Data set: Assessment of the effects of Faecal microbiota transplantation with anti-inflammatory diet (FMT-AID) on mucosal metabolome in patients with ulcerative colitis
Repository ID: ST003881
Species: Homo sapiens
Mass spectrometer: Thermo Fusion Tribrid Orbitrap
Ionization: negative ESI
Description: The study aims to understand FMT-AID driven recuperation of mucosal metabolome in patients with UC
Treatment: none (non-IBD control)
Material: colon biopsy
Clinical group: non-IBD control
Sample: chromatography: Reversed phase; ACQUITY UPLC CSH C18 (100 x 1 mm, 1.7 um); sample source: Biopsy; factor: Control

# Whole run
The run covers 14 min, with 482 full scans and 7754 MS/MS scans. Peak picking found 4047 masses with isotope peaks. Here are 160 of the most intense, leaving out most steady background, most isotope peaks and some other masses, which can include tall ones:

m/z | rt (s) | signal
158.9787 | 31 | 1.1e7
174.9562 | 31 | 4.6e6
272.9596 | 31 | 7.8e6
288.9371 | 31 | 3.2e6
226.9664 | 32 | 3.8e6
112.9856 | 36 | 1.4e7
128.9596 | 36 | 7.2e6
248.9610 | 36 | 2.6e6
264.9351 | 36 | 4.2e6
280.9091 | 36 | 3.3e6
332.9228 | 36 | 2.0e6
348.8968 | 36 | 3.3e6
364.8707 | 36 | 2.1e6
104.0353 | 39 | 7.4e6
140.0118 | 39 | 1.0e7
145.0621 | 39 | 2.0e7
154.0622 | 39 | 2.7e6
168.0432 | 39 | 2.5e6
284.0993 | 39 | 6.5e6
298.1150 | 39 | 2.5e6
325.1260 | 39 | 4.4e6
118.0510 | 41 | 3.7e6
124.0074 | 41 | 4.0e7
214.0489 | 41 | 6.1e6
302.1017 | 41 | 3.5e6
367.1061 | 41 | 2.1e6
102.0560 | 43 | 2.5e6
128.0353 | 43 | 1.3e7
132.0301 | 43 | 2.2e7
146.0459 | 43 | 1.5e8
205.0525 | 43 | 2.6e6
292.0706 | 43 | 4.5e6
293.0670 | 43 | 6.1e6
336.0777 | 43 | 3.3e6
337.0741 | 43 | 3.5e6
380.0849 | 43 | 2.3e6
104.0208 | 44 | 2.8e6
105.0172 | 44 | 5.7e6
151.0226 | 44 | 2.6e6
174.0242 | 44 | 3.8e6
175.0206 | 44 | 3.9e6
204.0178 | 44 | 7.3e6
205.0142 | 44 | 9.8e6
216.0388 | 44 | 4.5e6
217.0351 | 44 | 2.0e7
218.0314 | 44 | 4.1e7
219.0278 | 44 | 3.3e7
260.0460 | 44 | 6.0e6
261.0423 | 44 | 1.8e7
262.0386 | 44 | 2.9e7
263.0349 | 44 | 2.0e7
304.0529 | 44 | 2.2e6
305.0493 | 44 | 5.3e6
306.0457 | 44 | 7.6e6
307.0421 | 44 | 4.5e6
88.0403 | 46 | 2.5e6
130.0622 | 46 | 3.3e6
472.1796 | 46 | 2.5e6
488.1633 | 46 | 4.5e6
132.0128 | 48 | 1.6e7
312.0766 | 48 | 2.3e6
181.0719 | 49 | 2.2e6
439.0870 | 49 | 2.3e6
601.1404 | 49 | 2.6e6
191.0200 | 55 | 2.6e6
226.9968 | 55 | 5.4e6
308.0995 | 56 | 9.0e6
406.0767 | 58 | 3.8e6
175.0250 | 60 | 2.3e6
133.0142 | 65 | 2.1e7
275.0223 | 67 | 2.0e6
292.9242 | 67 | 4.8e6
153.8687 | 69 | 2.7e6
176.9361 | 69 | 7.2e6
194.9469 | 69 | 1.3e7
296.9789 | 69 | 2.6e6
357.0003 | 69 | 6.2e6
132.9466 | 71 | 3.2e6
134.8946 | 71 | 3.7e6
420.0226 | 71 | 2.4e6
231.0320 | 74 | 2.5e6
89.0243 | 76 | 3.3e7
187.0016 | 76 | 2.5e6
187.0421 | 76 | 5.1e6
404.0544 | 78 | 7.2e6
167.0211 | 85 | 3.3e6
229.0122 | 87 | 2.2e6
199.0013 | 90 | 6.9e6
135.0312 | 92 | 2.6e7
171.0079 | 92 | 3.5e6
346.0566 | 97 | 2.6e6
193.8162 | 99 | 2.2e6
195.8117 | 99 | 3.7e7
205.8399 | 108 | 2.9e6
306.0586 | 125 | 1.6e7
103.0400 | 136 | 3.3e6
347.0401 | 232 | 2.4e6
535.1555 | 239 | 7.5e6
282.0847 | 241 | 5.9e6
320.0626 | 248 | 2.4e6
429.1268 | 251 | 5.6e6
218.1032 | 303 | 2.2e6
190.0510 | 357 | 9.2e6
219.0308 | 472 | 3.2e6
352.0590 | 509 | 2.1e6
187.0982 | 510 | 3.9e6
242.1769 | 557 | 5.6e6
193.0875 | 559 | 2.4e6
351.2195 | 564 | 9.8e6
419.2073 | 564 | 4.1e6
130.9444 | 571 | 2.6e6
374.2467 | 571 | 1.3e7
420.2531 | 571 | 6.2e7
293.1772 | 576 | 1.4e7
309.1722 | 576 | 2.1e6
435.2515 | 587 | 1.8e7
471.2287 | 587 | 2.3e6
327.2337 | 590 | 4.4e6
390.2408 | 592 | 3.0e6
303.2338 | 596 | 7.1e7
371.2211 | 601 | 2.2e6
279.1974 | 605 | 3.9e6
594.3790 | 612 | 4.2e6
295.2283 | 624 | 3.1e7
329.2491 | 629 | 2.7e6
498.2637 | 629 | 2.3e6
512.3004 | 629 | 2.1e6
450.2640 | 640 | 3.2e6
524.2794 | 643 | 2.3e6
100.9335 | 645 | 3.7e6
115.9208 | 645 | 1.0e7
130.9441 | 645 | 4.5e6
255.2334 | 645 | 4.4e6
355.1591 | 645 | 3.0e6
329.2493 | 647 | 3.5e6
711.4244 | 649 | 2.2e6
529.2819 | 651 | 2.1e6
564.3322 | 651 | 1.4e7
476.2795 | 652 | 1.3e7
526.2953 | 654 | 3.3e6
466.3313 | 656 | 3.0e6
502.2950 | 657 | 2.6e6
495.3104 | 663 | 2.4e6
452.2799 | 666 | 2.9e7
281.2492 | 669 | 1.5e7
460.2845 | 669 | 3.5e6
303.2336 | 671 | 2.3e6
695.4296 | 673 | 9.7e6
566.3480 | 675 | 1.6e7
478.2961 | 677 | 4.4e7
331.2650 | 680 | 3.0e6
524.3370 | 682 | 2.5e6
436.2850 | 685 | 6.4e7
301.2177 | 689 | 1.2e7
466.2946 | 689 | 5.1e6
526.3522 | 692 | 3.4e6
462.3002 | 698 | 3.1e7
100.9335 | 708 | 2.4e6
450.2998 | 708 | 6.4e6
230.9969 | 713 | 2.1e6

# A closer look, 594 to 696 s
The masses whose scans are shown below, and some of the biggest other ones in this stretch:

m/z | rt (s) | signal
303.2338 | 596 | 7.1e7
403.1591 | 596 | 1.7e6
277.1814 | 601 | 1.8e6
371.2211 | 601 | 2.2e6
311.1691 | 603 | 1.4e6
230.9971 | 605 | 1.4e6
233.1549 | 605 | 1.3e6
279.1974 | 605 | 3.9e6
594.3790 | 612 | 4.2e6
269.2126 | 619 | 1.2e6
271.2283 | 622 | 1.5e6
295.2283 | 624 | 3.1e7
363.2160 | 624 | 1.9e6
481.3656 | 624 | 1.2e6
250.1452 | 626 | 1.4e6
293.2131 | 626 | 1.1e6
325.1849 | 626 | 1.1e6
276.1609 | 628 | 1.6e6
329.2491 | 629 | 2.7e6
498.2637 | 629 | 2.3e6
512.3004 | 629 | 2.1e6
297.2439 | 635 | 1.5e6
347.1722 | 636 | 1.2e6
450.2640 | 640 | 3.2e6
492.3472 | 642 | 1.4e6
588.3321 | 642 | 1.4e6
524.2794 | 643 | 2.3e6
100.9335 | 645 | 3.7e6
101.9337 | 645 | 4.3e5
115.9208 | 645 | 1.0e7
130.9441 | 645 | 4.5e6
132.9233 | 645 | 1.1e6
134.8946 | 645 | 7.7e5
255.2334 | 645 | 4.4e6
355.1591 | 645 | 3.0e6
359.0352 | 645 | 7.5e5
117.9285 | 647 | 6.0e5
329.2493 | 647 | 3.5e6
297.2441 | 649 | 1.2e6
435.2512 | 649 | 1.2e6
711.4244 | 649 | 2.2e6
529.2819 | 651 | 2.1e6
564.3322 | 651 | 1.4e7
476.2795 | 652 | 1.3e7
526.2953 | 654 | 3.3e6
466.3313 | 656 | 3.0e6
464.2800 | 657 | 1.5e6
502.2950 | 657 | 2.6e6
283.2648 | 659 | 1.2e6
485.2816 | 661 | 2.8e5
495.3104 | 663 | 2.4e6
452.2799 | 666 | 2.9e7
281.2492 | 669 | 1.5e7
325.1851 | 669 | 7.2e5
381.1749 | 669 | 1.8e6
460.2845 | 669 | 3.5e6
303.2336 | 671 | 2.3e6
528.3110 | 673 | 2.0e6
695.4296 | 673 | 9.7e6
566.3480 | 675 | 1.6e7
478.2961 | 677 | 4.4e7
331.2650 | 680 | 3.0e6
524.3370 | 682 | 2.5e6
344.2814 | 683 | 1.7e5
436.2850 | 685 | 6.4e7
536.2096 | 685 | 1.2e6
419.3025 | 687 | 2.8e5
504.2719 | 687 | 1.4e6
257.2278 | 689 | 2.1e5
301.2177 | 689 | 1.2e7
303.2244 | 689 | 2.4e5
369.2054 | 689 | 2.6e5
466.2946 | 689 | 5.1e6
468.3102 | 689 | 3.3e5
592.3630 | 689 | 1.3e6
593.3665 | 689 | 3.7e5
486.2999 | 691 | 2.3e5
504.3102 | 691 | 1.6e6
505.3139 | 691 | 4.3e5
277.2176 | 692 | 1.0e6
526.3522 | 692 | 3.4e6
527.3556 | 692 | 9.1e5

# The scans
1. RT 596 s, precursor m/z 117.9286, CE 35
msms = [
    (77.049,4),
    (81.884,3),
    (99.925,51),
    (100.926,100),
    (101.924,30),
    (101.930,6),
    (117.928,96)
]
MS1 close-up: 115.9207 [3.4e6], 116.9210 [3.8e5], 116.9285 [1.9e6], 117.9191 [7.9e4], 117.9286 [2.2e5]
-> Reads as inorganic or metal-containing ion. This scan alone may not settle the call.

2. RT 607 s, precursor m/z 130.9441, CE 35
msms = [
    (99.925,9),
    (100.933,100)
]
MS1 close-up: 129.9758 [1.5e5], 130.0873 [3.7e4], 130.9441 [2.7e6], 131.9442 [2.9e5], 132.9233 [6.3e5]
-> Reads as inorganic or metal-containing ion.

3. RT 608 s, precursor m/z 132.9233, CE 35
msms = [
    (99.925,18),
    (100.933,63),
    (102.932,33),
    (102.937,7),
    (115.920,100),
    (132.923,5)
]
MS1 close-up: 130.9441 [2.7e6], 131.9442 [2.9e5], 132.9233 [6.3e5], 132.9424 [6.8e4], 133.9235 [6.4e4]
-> Reads as inorganic or metal-containing ion.

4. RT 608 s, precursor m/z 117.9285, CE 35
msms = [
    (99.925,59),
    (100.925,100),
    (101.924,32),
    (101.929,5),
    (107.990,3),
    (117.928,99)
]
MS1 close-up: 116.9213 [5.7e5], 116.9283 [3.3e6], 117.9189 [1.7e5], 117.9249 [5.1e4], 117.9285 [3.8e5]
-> Reads as inorganic or metal-containing ion. This scan alone may not settle the call.

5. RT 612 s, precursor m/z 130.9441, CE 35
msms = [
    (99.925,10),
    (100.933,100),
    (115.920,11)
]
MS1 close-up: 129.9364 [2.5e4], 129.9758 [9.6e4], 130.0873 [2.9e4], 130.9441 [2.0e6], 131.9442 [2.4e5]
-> Reads as inorganic or metal-containing ion.

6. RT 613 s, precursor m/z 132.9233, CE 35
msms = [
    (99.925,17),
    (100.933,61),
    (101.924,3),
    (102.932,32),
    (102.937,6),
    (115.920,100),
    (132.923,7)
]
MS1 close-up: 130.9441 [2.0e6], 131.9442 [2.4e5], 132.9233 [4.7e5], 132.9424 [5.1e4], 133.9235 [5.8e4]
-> Reads as inorganic or metal-containing ion.

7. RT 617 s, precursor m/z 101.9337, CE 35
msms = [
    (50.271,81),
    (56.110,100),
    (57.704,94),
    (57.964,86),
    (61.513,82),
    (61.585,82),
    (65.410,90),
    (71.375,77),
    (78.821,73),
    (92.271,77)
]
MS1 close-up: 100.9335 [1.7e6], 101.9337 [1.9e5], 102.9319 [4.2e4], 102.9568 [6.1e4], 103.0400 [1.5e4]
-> Reads as inorganic or metal-containing ion. This scan alone may not settle the call.

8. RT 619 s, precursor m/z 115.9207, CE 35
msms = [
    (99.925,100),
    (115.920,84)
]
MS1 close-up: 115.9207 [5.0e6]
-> Reads as inorganic or metal-containing ion. This scan alone may not settle the call.

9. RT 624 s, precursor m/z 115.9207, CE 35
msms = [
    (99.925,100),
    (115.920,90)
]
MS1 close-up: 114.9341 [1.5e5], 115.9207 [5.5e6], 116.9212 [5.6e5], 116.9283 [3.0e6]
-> Reads as inorganic or metal-containing ion. This scan alone may not settle the call.

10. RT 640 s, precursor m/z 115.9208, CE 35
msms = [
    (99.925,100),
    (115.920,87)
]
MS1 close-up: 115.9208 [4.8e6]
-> Reads as inorganic or metal-containing ion. This scan alone may not settle the call.

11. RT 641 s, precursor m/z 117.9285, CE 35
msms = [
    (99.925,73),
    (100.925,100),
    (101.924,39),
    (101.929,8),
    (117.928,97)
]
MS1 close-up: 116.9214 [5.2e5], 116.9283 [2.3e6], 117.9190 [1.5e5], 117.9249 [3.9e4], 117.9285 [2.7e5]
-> Reads as inorganic or metal-containing ion. This scan alone may not settle the call.

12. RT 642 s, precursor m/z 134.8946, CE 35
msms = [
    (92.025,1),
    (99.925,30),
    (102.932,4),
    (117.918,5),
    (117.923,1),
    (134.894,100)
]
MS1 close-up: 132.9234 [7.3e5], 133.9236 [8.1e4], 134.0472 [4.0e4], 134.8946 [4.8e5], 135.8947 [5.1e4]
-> Reads as inorganic or metal-containing ion.

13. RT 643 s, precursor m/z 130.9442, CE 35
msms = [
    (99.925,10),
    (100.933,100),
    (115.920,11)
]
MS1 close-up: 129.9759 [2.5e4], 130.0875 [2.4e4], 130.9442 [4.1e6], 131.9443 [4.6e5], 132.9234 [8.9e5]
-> Reads as inorganic or metal-containing ion.

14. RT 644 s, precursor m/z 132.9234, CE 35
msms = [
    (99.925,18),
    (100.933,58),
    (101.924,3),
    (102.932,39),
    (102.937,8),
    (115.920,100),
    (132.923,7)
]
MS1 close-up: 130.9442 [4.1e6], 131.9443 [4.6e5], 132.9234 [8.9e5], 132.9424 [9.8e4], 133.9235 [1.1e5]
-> Reads as inorganic or metal-containing ion.

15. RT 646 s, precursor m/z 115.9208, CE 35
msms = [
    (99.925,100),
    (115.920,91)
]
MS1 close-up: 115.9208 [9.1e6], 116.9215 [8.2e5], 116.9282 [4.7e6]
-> Reads as inorganic or metal-containing ion. This scan alone may not settle the call.

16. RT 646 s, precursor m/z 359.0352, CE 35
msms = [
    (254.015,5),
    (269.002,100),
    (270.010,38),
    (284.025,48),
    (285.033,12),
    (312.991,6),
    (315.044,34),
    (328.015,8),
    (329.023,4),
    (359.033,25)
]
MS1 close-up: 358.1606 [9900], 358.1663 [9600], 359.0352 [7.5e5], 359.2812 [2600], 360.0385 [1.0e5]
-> Mass differences fit CO2 to 315.044, C2H2O3 to 285.033. Ranked ion formulas (unconfirmed): C16H11N2O6S-, score 0.73. Top candidate: [M-H]- of C16H12N2O6S. If C16H11N2O6S-: peaks explained: 315.044 C15H11N2O4S-, 285.033 C14H9N2O3S-. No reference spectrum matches.

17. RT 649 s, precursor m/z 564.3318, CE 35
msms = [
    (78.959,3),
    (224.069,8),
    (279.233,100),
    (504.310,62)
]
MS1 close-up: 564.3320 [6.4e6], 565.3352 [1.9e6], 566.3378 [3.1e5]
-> [M+HCOO]- of LPC 18:2, C26H50NO7P (rule-based lipid annotation). Double-bond position and branching are not determined.
Assigned peaks: 224.069 C7H15NO5P-; 279.233 C18H31O2-; 504.310 C25H47NO7P- (C2H4O2 lost)

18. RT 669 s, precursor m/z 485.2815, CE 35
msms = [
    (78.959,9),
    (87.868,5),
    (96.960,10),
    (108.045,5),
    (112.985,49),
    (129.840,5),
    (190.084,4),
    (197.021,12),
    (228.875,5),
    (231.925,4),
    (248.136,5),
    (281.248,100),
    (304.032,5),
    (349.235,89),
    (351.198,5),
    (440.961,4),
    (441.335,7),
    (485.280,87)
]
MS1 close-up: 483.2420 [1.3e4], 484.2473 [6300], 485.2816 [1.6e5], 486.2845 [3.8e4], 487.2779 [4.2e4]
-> Ion formula probably C22H44O9P-. What was isolated is the M+2 isotope of that ion.

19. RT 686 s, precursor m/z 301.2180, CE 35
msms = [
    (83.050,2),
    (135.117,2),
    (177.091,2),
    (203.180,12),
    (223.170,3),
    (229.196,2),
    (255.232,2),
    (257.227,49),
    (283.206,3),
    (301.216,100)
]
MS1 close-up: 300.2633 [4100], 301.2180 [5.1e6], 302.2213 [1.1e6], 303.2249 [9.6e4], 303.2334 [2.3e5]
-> Level 3: C20H30O2 | [M-H]- | FA 20:5 or isomer.
Assigned peaks: 83.050 C5H7O-; 203.180 C15H23- (C5H6O2 lost); 257.227 C19H29- (CO2 lost); 283.206 C20H27O- (H2O lost); 301.216 C20H29O2- (precursor)

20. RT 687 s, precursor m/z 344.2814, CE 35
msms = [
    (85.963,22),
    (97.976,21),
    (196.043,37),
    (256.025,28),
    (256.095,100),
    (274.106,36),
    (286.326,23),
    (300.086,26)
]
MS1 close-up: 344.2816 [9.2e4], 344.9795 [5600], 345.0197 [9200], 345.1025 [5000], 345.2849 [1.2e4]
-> Ion formula probably C19H38NO4-. Much of the strong signal is not assigned to this ion.

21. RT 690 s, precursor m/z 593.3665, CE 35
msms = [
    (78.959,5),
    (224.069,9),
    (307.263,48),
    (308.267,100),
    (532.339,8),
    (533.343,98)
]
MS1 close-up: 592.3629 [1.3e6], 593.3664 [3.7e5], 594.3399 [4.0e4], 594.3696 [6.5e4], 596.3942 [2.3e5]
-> The ion is C29H55NO9P-. What was isolated is the M+1 isotope of that ion.

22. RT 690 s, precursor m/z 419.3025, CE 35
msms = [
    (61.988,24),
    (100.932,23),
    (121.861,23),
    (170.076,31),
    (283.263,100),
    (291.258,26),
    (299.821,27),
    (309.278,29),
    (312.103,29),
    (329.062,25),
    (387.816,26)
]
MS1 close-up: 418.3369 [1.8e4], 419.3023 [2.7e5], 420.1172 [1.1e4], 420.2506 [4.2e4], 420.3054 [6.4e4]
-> Ion formula probably C22H43O7-. This scan alone may not settle the call.

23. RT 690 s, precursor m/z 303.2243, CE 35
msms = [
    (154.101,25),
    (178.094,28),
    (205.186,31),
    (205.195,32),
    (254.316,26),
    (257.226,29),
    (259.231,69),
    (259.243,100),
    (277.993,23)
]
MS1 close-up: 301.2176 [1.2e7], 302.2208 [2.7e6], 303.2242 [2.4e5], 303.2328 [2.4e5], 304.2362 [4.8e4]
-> Ion formula probably C20H29O2-. What was isolated is the M+2 isotope of that ion. The spectrum may be mixed.

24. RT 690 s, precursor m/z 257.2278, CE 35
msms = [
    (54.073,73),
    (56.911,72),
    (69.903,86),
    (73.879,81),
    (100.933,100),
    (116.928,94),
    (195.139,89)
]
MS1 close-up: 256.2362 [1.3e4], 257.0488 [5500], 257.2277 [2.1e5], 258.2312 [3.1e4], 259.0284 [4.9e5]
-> The ion is C19H29-. May be an in-source fragment. Much of the strong signal is not assigned to this ion.

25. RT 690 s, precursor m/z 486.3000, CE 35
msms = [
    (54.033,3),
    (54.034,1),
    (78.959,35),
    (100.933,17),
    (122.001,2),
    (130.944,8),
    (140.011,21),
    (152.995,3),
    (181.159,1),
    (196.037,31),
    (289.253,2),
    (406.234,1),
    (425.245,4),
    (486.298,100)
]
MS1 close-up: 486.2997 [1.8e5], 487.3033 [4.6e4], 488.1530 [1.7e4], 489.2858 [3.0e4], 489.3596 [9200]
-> Tentatively the lipid LPE O-20:4 (C25H46NO6P, [M-H]-).
Assigned peaks: 78.959 O3P-; 122.001 C2H5NO3P-; 140.011 C2H7NO4P-; 152.995 C3H6O5P-; 196.037 C5H11NO5P-; 289.253 C20H33O-; 425.245 C23H38O5P- (C2H7NO lost); 486.298 C25H45NO6P- (precursor)

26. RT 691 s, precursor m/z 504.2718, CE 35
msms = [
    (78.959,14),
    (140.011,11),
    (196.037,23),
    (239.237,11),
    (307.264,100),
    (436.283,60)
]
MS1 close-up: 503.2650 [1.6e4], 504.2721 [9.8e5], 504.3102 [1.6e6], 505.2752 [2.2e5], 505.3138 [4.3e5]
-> Probably LPE O-16:1, C21H44NO6P, as [M-H+HCOONa]-. Another ion of the same compound would help confirm this. The spectrum may be mixed.
Assigned peaks: 78.959 O3P-; 239.237 C16H31O-; 307.264 C20H35O2-; 436.283 C21H43NO6P- (CHNaO2 lost)

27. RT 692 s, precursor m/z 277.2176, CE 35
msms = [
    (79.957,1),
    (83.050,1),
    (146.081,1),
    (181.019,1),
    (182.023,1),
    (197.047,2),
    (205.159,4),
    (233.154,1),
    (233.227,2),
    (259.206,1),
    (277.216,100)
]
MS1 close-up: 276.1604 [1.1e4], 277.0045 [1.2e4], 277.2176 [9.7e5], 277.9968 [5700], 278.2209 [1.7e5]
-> Ion C18H29O2-, likely [M-H]- of C18H30O2; structure open.
Assigned peaks: 83.050 C5H7O-; 205.159 C14H21O- (C4H8O lost); 233.154 C15H21O2- (C3H8 lost); 233.227 C17H29- (CO2 lost); 259.206 C18H27O- (H2O lost); 277.216 C18H29O2- (precursor)

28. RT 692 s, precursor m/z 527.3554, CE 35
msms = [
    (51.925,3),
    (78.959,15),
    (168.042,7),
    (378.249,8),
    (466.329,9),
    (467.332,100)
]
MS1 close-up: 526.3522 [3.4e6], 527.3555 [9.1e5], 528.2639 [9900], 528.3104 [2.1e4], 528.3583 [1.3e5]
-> The ion is C25H53NO8P-. What was isolated is the M+1 isotope of that ion.

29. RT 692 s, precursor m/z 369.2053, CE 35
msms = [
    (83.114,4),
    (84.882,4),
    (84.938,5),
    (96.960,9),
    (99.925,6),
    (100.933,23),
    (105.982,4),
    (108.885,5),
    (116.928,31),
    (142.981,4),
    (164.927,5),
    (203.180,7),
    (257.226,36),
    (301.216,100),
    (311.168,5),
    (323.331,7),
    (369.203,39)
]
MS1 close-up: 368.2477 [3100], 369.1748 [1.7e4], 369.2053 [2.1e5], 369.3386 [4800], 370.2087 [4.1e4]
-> Comes out with scan 19, and together they fit one molecule, C20H30O2, as [M-H]- there and [M-H+HCOONa]- here. Tentatively the lipid FA 20:5 (C20H30O2, [M-H+HCOONa]-). Another ion of the same compound would help confirm this.
Assigned peaks: 203.180 C15H23-; 257.226 C19H29-; 301.216 C20H29O2- (CHNaO2 lost); 369.203 C21H30NaO4- (precursor)

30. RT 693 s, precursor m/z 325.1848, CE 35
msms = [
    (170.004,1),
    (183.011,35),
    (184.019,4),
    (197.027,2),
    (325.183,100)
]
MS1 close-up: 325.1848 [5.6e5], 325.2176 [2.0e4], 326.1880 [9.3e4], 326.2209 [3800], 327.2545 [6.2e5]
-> Tentatively 4-dodecan-6-ylbenzenesulfonic acid, CCCCCCC(CCCCC)c1ccc(S(=O)(=O)O)cc1 or a related isomer (C18H30O3S, [M-H]-). Class: Benzene and substituted derivatives.
Assigned peaks: 183.011 C8H7O3S-; 184.019 C8H8O3S-•; 197.027 C9H9O3S-; 325.183 C18H29O3S- (precursor)

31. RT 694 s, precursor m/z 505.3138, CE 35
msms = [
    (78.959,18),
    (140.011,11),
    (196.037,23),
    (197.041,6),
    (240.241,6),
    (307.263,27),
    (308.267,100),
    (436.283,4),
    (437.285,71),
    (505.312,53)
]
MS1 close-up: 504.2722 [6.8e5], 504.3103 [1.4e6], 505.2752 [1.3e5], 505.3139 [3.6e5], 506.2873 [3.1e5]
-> The ion is C25H47NO7P-. What was isolated is the M+1 isotope of that ion.

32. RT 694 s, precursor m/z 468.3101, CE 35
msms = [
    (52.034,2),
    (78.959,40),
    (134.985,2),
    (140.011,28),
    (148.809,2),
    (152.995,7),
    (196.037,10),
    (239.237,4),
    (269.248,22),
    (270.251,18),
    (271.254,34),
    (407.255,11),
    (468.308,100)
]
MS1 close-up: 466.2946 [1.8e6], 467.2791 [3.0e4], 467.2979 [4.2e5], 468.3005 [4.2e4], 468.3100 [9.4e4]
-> Ion formula probably C22H47NO7P-.
Assigned peaks: 78.959 O3P-; 134.985 C3H4O4P-; 140.011 C2H7NO4P-; 152.995 C3H6O5P-; 196.037 C5H11NO5P-; 239.237 C16H31O-; 269.248 C17H33O2-; 407.255 C20H40O6P- (C2H7NO lost); 468.308 C22H47NO7P- (precursor)

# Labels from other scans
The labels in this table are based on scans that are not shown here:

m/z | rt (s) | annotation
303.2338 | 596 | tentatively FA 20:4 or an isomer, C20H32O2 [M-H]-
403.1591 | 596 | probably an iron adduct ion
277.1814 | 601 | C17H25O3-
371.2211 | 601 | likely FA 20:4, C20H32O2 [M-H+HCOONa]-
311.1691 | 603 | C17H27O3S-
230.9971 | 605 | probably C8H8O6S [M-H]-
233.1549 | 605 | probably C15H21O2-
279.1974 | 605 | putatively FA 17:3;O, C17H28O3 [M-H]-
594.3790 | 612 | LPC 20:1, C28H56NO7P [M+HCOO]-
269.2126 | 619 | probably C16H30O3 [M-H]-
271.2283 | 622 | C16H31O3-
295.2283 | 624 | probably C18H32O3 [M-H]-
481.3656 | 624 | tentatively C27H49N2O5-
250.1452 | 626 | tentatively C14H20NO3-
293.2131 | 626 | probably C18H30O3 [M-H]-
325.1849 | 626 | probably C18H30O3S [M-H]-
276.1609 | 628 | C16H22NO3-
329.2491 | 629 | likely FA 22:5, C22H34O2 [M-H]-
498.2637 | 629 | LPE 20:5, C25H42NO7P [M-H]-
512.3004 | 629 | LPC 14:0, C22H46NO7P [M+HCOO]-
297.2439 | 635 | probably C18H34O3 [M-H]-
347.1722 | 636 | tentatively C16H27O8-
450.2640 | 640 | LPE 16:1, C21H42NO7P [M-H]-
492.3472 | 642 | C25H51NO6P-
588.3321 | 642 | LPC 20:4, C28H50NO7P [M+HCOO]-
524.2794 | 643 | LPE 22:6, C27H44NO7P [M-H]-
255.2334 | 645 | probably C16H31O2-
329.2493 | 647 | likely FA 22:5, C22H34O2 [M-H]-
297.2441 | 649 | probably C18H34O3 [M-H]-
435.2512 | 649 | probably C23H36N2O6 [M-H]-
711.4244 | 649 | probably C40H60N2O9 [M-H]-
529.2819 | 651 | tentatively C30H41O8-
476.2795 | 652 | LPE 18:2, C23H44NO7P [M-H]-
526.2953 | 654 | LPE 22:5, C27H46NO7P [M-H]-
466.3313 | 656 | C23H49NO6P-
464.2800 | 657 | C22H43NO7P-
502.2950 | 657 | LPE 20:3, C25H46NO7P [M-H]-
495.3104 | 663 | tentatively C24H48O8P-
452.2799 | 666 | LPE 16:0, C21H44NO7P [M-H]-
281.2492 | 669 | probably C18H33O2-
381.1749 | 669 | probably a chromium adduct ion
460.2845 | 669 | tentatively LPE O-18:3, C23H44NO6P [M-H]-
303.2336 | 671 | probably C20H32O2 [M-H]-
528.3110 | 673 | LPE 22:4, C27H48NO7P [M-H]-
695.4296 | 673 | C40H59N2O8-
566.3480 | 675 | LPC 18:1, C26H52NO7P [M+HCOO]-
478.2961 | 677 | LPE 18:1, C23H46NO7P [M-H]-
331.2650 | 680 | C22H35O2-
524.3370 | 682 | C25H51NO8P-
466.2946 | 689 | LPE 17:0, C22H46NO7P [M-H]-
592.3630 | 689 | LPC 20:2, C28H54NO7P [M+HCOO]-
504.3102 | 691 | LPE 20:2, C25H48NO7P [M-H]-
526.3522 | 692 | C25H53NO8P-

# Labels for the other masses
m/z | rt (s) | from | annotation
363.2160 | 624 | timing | probably [M-H+HCOONa]- of the molecule that gives 295.2283 (C18H32O3)
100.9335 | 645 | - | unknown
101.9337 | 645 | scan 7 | probably an inorganic or metal-containing ion
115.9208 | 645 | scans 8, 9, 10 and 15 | probably an inorganic or metal-containing ion
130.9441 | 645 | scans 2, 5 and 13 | probably an inorganic or metal-containing ion
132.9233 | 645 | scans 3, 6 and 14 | probably an inorganic or metal-containing ion
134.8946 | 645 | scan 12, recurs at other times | probably an inorganic or metal-containing ion (perhaps background, or a peak's tail)
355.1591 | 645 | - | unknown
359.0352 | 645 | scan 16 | unknown
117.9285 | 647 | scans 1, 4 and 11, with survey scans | probably an isotope peak of 115.9208
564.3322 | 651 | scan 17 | LPC 18:2, C26H50NO7P [M+HCOO]-
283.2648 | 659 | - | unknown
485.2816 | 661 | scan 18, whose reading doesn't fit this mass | unknown
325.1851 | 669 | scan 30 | tentatively 4-dodecan-6-ylbenzenesulfonic acid or an isomer, C18H30O3S [M-H]-, usually a lab contaminant
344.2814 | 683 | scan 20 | tentatively C19H38NO4- (the spectrum may be mixed)
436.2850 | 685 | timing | probably [M-H]- of the molecule that gives 504.2719 (likely LPE O-16:1)
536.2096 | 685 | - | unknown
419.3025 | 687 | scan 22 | tentatively C22H43O7-
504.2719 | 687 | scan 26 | likely LPE O-16:1, C21H44NO6P [M-H+HCOONa]- (the spectrum may be mixed)
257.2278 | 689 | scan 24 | probably C19H29- (the spectrum may be mixed)
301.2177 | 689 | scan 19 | tentatively FA 20:5 or an isomer, C20H30O2 [M-H]-
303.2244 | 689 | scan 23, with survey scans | probably an isotope peak of 301.2177
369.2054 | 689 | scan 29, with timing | probably [M-H+HCOONa]- of the molecule that gives 301.2177 (tentatively FA 20:5 or an isomer)
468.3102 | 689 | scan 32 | tentatively C22H47NO7P-
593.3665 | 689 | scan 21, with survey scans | probably an isotope peak of 592.3630
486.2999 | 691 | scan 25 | tentatively LPE O-20:4, C25H46NO6P [M-H]-
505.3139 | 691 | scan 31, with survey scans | probably an isotope peak of 504.3102
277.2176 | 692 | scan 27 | probably C18H30O2 [M-H]-
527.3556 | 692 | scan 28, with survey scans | probably an isotope peak of 526.3522

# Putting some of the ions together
- At 624 s, 2 masses probably come from one molecule, C18H32O3: 295.2283 [M-H]- and 363.2160 [M-H+HCOONa]-.
- At 687 s, 2 masses probably come from one molecule, likely LPE O-16:1 (C21H44NO6P): 504.2719 [M-H+HCOONa]- and 436.2850 [M-H]-.
- At 689 s, 2 masses probably come from one molecule, tentatively FA 20:5 or an isomer (C20H30O2): 301.2177 [M-H]- and 369.2054 [M-H+HCOONa]-.